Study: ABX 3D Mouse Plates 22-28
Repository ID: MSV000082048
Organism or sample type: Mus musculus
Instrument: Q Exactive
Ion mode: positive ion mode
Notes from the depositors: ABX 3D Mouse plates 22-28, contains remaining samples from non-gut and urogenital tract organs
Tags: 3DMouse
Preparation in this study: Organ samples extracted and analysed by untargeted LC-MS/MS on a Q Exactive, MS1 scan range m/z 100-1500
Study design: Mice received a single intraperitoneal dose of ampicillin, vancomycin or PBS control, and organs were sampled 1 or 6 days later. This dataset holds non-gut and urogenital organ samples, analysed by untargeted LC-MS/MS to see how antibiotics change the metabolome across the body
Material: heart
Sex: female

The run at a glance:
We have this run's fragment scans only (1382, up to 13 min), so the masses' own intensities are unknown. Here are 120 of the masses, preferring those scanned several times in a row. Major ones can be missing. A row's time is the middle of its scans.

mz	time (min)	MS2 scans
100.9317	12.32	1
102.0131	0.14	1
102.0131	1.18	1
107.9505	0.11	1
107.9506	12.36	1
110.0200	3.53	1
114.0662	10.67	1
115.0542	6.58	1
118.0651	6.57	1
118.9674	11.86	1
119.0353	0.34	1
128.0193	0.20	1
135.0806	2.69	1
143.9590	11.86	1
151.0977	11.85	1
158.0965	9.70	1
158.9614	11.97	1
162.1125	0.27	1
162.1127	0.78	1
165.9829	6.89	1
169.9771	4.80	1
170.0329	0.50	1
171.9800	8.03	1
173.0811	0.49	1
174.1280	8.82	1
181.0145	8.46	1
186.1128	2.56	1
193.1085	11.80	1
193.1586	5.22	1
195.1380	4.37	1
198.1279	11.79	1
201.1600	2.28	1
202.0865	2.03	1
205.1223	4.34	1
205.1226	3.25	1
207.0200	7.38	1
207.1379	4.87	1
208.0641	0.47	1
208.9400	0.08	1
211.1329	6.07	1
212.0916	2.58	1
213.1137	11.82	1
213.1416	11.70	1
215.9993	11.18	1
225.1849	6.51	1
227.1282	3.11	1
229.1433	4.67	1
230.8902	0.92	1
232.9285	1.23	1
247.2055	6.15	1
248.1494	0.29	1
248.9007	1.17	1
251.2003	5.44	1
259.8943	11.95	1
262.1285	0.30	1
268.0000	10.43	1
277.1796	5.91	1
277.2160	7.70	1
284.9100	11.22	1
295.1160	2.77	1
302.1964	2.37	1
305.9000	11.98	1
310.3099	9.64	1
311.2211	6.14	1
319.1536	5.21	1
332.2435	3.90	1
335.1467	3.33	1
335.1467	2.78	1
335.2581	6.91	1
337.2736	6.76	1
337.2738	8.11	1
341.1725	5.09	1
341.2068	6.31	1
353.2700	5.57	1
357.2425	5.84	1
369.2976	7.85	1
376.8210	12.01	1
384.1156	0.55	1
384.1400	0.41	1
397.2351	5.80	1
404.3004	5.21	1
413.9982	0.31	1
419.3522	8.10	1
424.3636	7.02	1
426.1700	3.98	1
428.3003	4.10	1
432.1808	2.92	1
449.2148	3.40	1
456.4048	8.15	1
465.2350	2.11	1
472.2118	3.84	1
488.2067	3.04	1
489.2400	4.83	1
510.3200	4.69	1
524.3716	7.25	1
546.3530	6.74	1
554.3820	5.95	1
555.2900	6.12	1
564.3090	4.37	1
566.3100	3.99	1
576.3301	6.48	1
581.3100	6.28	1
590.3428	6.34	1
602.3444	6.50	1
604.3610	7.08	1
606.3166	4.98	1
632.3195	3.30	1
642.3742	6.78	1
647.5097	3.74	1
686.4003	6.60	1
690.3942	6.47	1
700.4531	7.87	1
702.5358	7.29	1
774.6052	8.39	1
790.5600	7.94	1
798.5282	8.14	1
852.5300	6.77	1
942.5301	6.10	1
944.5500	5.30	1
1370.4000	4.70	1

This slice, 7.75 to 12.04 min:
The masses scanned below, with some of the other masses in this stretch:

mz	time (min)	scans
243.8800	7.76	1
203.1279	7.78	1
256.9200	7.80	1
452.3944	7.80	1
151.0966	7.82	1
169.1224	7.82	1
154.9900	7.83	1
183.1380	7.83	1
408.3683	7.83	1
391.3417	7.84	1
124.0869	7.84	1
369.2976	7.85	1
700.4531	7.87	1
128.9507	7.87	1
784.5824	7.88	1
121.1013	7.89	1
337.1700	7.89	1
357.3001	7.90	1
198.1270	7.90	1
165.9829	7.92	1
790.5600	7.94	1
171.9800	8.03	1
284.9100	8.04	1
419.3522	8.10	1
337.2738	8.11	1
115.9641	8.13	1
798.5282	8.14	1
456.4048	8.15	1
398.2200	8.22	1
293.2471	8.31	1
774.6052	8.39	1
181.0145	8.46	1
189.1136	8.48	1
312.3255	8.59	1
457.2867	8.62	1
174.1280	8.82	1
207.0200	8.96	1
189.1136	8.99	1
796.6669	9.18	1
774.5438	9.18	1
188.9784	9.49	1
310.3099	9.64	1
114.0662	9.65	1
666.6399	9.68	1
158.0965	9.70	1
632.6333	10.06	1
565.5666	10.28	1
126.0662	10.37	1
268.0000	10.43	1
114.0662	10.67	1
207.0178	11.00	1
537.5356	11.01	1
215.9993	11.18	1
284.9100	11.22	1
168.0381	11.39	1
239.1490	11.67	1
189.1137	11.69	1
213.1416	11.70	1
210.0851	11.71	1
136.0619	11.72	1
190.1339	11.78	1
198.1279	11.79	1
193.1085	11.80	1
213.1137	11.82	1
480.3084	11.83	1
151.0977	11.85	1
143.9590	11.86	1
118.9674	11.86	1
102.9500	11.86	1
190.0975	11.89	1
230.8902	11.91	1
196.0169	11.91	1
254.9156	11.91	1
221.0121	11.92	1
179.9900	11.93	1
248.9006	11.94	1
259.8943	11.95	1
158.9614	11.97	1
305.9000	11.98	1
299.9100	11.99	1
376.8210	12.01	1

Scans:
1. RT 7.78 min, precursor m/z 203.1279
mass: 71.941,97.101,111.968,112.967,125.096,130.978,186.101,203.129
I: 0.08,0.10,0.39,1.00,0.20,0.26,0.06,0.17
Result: The ion is C10H19O4+. This scan alone may not settle the call. Much of the strong signal is not assigned to this ion.

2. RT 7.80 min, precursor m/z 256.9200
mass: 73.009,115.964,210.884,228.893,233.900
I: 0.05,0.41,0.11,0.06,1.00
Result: Reads as inorganic or metal-containing ion.

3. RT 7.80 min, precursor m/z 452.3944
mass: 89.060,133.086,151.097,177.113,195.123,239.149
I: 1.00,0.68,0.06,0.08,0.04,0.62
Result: Likely CCCCCCCCCCCCCCOCCOCCOCCOCCOCCO or a close isomer (C24H50O6, [M+NH4]+). Class: Organooxygen compounds.
Peaks:
  151.097 C6H15O4+
  195.123 C8H19O5+
  239.149 C10H23O6+

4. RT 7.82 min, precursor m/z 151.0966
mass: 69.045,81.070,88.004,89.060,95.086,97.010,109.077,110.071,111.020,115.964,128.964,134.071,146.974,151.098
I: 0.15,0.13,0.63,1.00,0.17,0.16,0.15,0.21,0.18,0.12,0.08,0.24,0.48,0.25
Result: [M+H]+ of C6H14O4, probably Triethylene glycol, OCCOCCOCCO.

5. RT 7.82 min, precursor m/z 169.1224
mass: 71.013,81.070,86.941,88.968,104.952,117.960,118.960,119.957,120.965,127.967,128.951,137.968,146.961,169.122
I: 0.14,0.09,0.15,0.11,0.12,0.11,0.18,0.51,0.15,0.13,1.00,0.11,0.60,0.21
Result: The ion is C10H17O2+. This scan alone may not settle the call. Much of the strong signal is not assigned to this ion.

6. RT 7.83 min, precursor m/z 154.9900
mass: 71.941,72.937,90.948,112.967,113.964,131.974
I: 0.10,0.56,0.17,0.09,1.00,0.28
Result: Reads as inorganic or metal-containing ion.

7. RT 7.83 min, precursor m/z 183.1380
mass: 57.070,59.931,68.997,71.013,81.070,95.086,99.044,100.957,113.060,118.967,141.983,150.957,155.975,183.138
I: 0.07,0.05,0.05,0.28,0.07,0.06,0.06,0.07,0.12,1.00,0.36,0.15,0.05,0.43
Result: Tentative composition C11H19O2+. Much of the strong signal is not assigned to this ion.

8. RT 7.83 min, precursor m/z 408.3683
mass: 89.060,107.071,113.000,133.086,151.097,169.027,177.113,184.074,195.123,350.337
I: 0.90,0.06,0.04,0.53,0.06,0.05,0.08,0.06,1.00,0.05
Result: [M+NH4]+ of C22H46O5; a weak lead is 2-[2-[2-(2-tetradecoxyethoxy)ethoxy]ethoxy]ethanol, CCCCCCCCCCCCCCOCCOCCOCCOCCO or something close to it. Class: Organooxygen compounds.
Peaks:
  107.071 C4H11O3+
  151.097 C6H15O4+
  195.123 C8H19O5+

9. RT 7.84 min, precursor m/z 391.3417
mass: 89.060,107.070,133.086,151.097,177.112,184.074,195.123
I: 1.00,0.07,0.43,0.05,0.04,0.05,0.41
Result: Appears at about the same time as scan 8, and the two masses fit one molecule, C22H46O5, as [M+NH4]+ there and [M+H]+ here. Likely 2-[2-[2-(2-tetradecoxyethoxy)ethoxy]ethoxy]ethanol, CCCCCCCCCCCCCCOCCOCCOCCOCCO or a close isomer (C22H46O5, [M+H]+). Class: Organooxygen compounds.
Peaks:
  107.070 C4H11O3+
  151.097 C6H15O4+
  195.123 C8H19O5+

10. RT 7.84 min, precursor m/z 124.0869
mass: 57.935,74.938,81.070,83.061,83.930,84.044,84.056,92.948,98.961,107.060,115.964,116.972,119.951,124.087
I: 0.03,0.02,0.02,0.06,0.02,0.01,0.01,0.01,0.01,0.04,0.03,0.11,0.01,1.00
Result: Reads as inorganic or metal-containing ion.

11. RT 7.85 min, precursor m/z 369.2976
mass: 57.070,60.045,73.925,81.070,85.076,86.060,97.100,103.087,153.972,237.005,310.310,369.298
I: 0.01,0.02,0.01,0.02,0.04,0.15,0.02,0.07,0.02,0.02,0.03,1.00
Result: The ion is C20H42NaO4+. This ion alone may not settle the call.

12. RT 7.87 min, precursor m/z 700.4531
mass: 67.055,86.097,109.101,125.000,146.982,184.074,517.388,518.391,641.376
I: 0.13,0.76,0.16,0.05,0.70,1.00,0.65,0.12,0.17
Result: Tentative composition C35H68NNaO9P+.
Peaks:
  67.055 C5H7+
  86.097 C5H12N+
  109.101 C8H13+
  146.982 C2H5NaO4P+

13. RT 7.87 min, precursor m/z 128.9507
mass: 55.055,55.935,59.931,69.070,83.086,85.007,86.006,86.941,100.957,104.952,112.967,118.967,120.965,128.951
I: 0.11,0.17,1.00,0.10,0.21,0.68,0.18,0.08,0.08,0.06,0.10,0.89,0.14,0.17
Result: Reads as inorganic or metal-containing ion.

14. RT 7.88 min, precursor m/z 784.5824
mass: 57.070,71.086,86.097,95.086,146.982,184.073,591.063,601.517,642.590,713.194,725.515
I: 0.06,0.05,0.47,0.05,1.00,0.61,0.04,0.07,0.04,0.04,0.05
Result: The ion is C42H84NNaO8P+. Class: Glycerophospholipids.
Peaks:
  57.070 C4H9+
  71.086 C5H11+
  86.097 C5H12N+
  95.086 C7H11+
  146.982 C2H5NaO4P+
  601.517 C37H70NaO4+

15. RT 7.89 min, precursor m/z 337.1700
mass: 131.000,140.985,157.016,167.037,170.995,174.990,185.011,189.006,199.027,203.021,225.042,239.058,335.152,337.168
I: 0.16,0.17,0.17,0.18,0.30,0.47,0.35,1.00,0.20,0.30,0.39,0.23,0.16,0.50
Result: Reads as nickel adduct ion (NiC15H35O2S+).

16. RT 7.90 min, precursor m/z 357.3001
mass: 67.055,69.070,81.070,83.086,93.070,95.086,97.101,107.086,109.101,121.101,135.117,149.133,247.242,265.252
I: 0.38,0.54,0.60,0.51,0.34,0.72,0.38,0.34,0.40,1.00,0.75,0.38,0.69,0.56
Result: Tentatively the lipid MG 18:1 (C21H40O4, [M+H]+).
Peaks:
  67.055 C5H7+
  69.070 C5H9+
  81.070 C6H9+
  83.086 C6H11+
  93.070 C7H9+
  95.086 C7H11+
  97.101 C7H13+
  107.086 C8H11+
  109.101 C8H13+
  121.101 C9H13+
  135.117 C10H15+
  149.133 C11H17+
  247.242 C18H31+
  265.252 C18H33O+ (loss of C3H8O3)

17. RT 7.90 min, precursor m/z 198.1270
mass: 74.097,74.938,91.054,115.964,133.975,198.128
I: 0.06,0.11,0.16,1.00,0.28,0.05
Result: The ion is C14H16N+. Much of the strong signal is not assigned to this ion.

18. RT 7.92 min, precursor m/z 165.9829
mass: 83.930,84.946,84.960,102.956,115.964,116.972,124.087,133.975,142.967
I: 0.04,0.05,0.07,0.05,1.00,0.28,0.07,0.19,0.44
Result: Reads as inorganic or metal-containing ion.

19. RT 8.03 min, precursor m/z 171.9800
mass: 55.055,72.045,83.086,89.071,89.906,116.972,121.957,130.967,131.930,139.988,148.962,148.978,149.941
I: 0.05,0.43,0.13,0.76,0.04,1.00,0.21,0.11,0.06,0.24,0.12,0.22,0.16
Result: Unassigned.

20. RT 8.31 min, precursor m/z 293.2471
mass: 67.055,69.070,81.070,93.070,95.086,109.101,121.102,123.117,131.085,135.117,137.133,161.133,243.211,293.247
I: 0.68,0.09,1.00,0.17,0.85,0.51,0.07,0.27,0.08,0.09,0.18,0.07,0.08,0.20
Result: Likely the lipid FA 18:3 methyl ester (C19H32O2, [M+H]+).
Peaks:
  67.055 C5H7+
  69.070 C5H9+
  81.070 C6H9+
  93.070 C7H9+
  95.086 C7H11+
  109.101 C8H13+
  121.102 C9H13+
  123.117 C9H15+
  131.085 C10H11+
  135.117 C10H15+
  137.133 C10H17+
  161.133 C12H17+
  243.211 C18H27+
  293.247 C19H33O2+ precursor

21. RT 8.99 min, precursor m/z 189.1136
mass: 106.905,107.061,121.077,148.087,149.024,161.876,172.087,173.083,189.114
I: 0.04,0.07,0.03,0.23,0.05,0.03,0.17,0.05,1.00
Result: The ion is C10H13N4+.
Peaks:
  107.061 C6H7N2+ (loss of C4H6N2)
  121.077 C7H9N2+ (loss of C3H4N2)
  148.087 C8H10N3+ (loss of C2H3N)
  172.087 C10H10N3+ (loss of NH3)
  173.083 C9H9N4+ (loss of CH4)
  189.114 C10H13N4+ precursor

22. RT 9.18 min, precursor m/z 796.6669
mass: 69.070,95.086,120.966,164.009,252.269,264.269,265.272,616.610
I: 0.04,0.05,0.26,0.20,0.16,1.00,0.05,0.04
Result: [M+H]+ of HexCer 18:1;O2/23:1, C47H89NO8 (rule-based lipid annotation).
Peaks:
  69.070 C5H9+
  95.086 C7H11+
  252.269 C17H34N+
  264.269 C18H34N+

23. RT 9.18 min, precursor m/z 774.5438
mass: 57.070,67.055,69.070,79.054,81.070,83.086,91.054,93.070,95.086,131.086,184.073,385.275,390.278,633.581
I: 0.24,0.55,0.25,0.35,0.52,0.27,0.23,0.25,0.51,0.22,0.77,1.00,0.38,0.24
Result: Tentative composition C45H77NO7P+. Class: Glycerophospholipids.
Peaks:
  57.070 C4H9+
  67.055 C5H7+
  69.070 C5H9+
  79.054 C6H7+
  81.070 C6H9+
  83.086 C6H11+
  91.054 C7H7+
  93.070 C7H9+
  95.086 C7H11+
  131.086 C10H11+
  184.073 C5H15NO4P+
  385.275 C25H37O3+

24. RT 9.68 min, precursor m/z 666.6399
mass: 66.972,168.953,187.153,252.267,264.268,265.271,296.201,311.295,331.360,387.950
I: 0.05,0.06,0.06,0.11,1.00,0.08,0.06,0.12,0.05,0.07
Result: Tentative composition C42H84NO4+. This ion alone may not settle the call.
Peaks:
  264.268 C18H34N+
  311.295 C20H39O2+

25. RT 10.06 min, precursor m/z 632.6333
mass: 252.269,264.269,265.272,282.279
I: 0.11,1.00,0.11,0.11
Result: Cer 18:1;O2/24:0, C42H83NO3, [M+H-H2O]+; ceramide by its class-specific fragments. Double-bond positions are not determined.
Peaks:
  252.269 C17H34N+
  264.269 C18H34N+
  282.279 C18H36NO+

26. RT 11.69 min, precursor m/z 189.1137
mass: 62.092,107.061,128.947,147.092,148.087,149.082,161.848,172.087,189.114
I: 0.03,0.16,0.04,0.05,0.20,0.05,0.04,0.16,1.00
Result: The ion is C10H13N4+.
Peaks:
  107.061 C6H7N2+ (loss of C4H6N2)
  147.092 C9H11N2+ (loss of CH2N2)
  148.087 C8H10N3+ (loss of C2H3N)
  149.082 C7H9N4+ (loss of C3H4)
  172.087 C10H10N3+ (loss of NH3)
  189.114 C10H13N4+ precursor

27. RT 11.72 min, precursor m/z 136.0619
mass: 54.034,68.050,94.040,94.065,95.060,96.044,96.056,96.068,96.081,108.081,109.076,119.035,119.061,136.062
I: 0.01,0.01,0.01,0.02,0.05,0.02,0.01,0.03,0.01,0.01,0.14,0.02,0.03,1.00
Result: The ion is C5H6N5+.

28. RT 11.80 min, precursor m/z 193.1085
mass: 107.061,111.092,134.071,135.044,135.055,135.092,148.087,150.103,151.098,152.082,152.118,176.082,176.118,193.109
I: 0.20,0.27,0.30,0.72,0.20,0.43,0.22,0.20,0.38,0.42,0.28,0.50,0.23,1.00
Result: Tentative composition C9H13N4O+. This scan alone may not settle the call.
Peaks:
  107.061 C6H7N2+ (loss of C3H6N2O)
  111.092 C6H11N2+ (loss of C3H2N2O)
  134.071 C7H8N3+ (loss of C2H5NO)
  135.055 C7H7N2O+ (loss of C2H6N2)
  135.092 C8H11N2+ (loss of CH2N2O)
  148.087 C8H10N3+ (loss of CH3NO)
  150.103 C8H12N3+ (loss of HNCO)
  151.098 C7H11N4+ (loss of C2H2O)
  152.082 C7H10N3O+ (loss of C2H3N)
  176.082 C9H10N3O+ (loss of NH3)
  193.109 C9H13N4O+ precursor

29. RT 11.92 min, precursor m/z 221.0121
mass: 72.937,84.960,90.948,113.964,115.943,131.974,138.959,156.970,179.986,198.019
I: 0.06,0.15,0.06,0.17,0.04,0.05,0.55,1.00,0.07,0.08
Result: Reads as inorganic or metal-containing ion.

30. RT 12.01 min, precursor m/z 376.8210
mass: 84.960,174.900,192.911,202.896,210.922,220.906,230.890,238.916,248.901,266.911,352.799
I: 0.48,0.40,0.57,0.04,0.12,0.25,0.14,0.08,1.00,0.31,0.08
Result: Reads as inorganic or metal-containing ion.

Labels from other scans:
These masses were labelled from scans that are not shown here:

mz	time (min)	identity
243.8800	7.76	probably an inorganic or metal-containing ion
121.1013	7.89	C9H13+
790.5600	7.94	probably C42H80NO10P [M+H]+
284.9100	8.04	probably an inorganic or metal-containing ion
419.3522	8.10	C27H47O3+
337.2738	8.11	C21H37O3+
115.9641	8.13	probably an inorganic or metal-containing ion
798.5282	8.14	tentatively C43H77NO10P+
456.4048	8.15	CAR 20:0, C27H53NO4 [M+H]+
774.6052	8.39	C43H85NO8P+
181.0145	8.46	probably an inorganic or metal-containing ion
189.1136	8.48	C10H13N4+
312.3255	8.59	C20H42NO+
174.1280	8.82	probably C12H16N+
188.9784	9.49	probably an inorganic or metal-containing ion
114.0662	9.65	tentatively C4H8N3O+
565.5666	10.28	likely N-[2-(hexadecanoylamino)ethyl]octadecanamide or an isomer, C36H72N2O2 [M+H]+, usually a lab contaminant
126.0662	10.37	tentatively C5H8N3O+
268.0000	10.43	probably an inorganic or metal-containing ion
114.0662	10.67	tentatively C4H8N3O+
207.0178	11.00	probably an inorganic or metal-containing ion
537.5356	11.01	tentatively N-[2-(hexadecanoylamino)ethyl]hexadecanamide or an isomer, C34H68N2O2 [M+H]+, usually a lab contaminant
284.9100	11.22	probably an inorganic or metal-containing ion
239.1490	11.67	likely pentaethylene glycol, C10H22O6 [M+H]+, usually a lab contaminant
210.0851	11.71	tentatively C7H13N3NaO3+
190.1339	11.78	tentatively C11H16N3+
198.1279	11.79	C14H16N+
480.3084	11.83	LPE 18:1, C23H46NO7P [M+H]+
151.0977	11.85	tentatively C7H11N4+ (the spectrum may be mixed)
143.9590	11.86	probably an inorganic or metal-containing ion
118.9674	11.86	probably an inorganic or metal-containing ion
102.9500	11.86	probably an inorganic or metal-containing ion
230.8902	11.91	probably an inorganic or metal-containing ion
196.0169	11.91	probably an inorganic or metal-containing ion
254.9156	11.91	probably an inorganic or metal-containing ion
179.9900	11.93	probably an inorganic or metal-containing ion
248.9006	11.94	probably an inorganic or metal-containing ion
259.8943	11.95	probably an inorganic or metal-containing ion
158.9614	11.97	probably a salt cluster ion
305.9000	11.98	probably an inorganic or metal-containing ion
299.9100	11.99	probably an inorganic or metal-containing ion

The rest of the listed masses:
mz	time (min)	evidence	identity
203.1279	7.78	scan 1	probably C10H19O4+ (the spectrum may be mixed)
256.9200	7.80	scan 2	probably an inorganic or metal-containing ion
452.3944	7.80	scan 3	likely CCCCCCCCCCCCCCOCCOCCOCCOCCOCCO or an isomer, C24H50O6 [M+NH4]+, usually a lab contaminant
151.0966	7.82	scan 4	likely Triethylene glycol, C6H14O4 [M+H]+, usually a lab contaminant
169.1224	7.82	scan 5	probably C10H17O2+ (the spectrum may be mixed)
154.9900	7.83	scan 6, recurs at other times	probably an inorganic or metal-containing ion (perhaps background, or a peak's tail)
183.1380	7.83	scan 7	tentatively C11H19O2+ (the spectrum may be mixed)
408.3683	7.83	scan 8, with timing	probably [M+NH4]+ of the molecule that gives 391.3417 (C22H46O5), usually a lab contaminant
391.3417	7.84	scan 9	likely 2-[2-[2-(2-tetradecoxyethoxy)ethoxy]ethoxy]ethanol or an isomer, C22H46O5 [M+H]+, usually a lab contaminant
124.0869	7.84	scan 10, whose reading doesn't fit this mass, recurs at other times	unknown (perhaps background, or a peak's tail)
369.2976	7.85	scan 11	probably C20H42NaO4+
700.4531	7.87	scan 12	tentatively C35H68NNaO9P+
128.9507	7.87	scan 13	probably an inorganic or metal-containing ion
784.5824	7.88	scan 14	C42H84NNaO8P+
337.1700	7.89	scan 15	probably a nickel adduct ion
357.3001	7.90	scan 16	tentatively MG 18:1, C21H40O4 [M+H]+
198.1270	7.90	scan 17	probably C14H16N+ (the spectrum may be mixed)
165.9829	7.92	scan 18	probably an inorganic or metal-containing ion
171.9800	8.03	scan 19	unknown
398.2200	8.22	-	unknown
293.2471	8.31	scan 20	likely FA 18:3 methyl ester, C19H32O2 [M+H]+
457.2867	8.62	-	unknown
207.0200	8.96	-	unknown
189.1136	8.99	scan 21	C10H13N4+
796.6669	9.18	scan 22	HexCer 18:1;O2/23:1, C47H89NO8 [M+H]+
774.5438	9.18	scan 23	tentatively C45H77NO7P+
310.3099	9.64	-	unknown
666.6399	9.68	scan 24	tentatively C42H84NO4+
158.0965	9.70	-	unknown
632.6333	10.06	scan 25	Cer 18:1;O2/24:0, C42H83NO3 [M+H-H2O]+
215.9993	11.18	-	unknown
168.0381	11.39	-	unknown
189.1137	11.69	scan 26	C10H13N4+
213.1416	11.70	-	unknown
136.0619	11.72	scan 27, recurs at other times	probably C5H6N5+ (perhaps background, or a peak's tail)
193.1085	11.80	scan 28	tentatively C9H13N4O+
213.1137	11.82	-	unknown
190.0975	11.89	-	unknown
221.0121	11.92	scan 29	probably an inorganic or metal-containing ion
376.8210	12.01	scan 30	probably an inorganic or metal-containing ion

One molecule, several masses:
- At 7.84 min, 2 masses probably come from one molecule, likely 2-[2-[2-(2-tetradecoxyethoxy)ethoxy]ethoxy]ethanol or an isomer (C22H46O5), usually a lab contaminant: 391.3417 [M+H]+ and 408.3683 [M+NH4]+.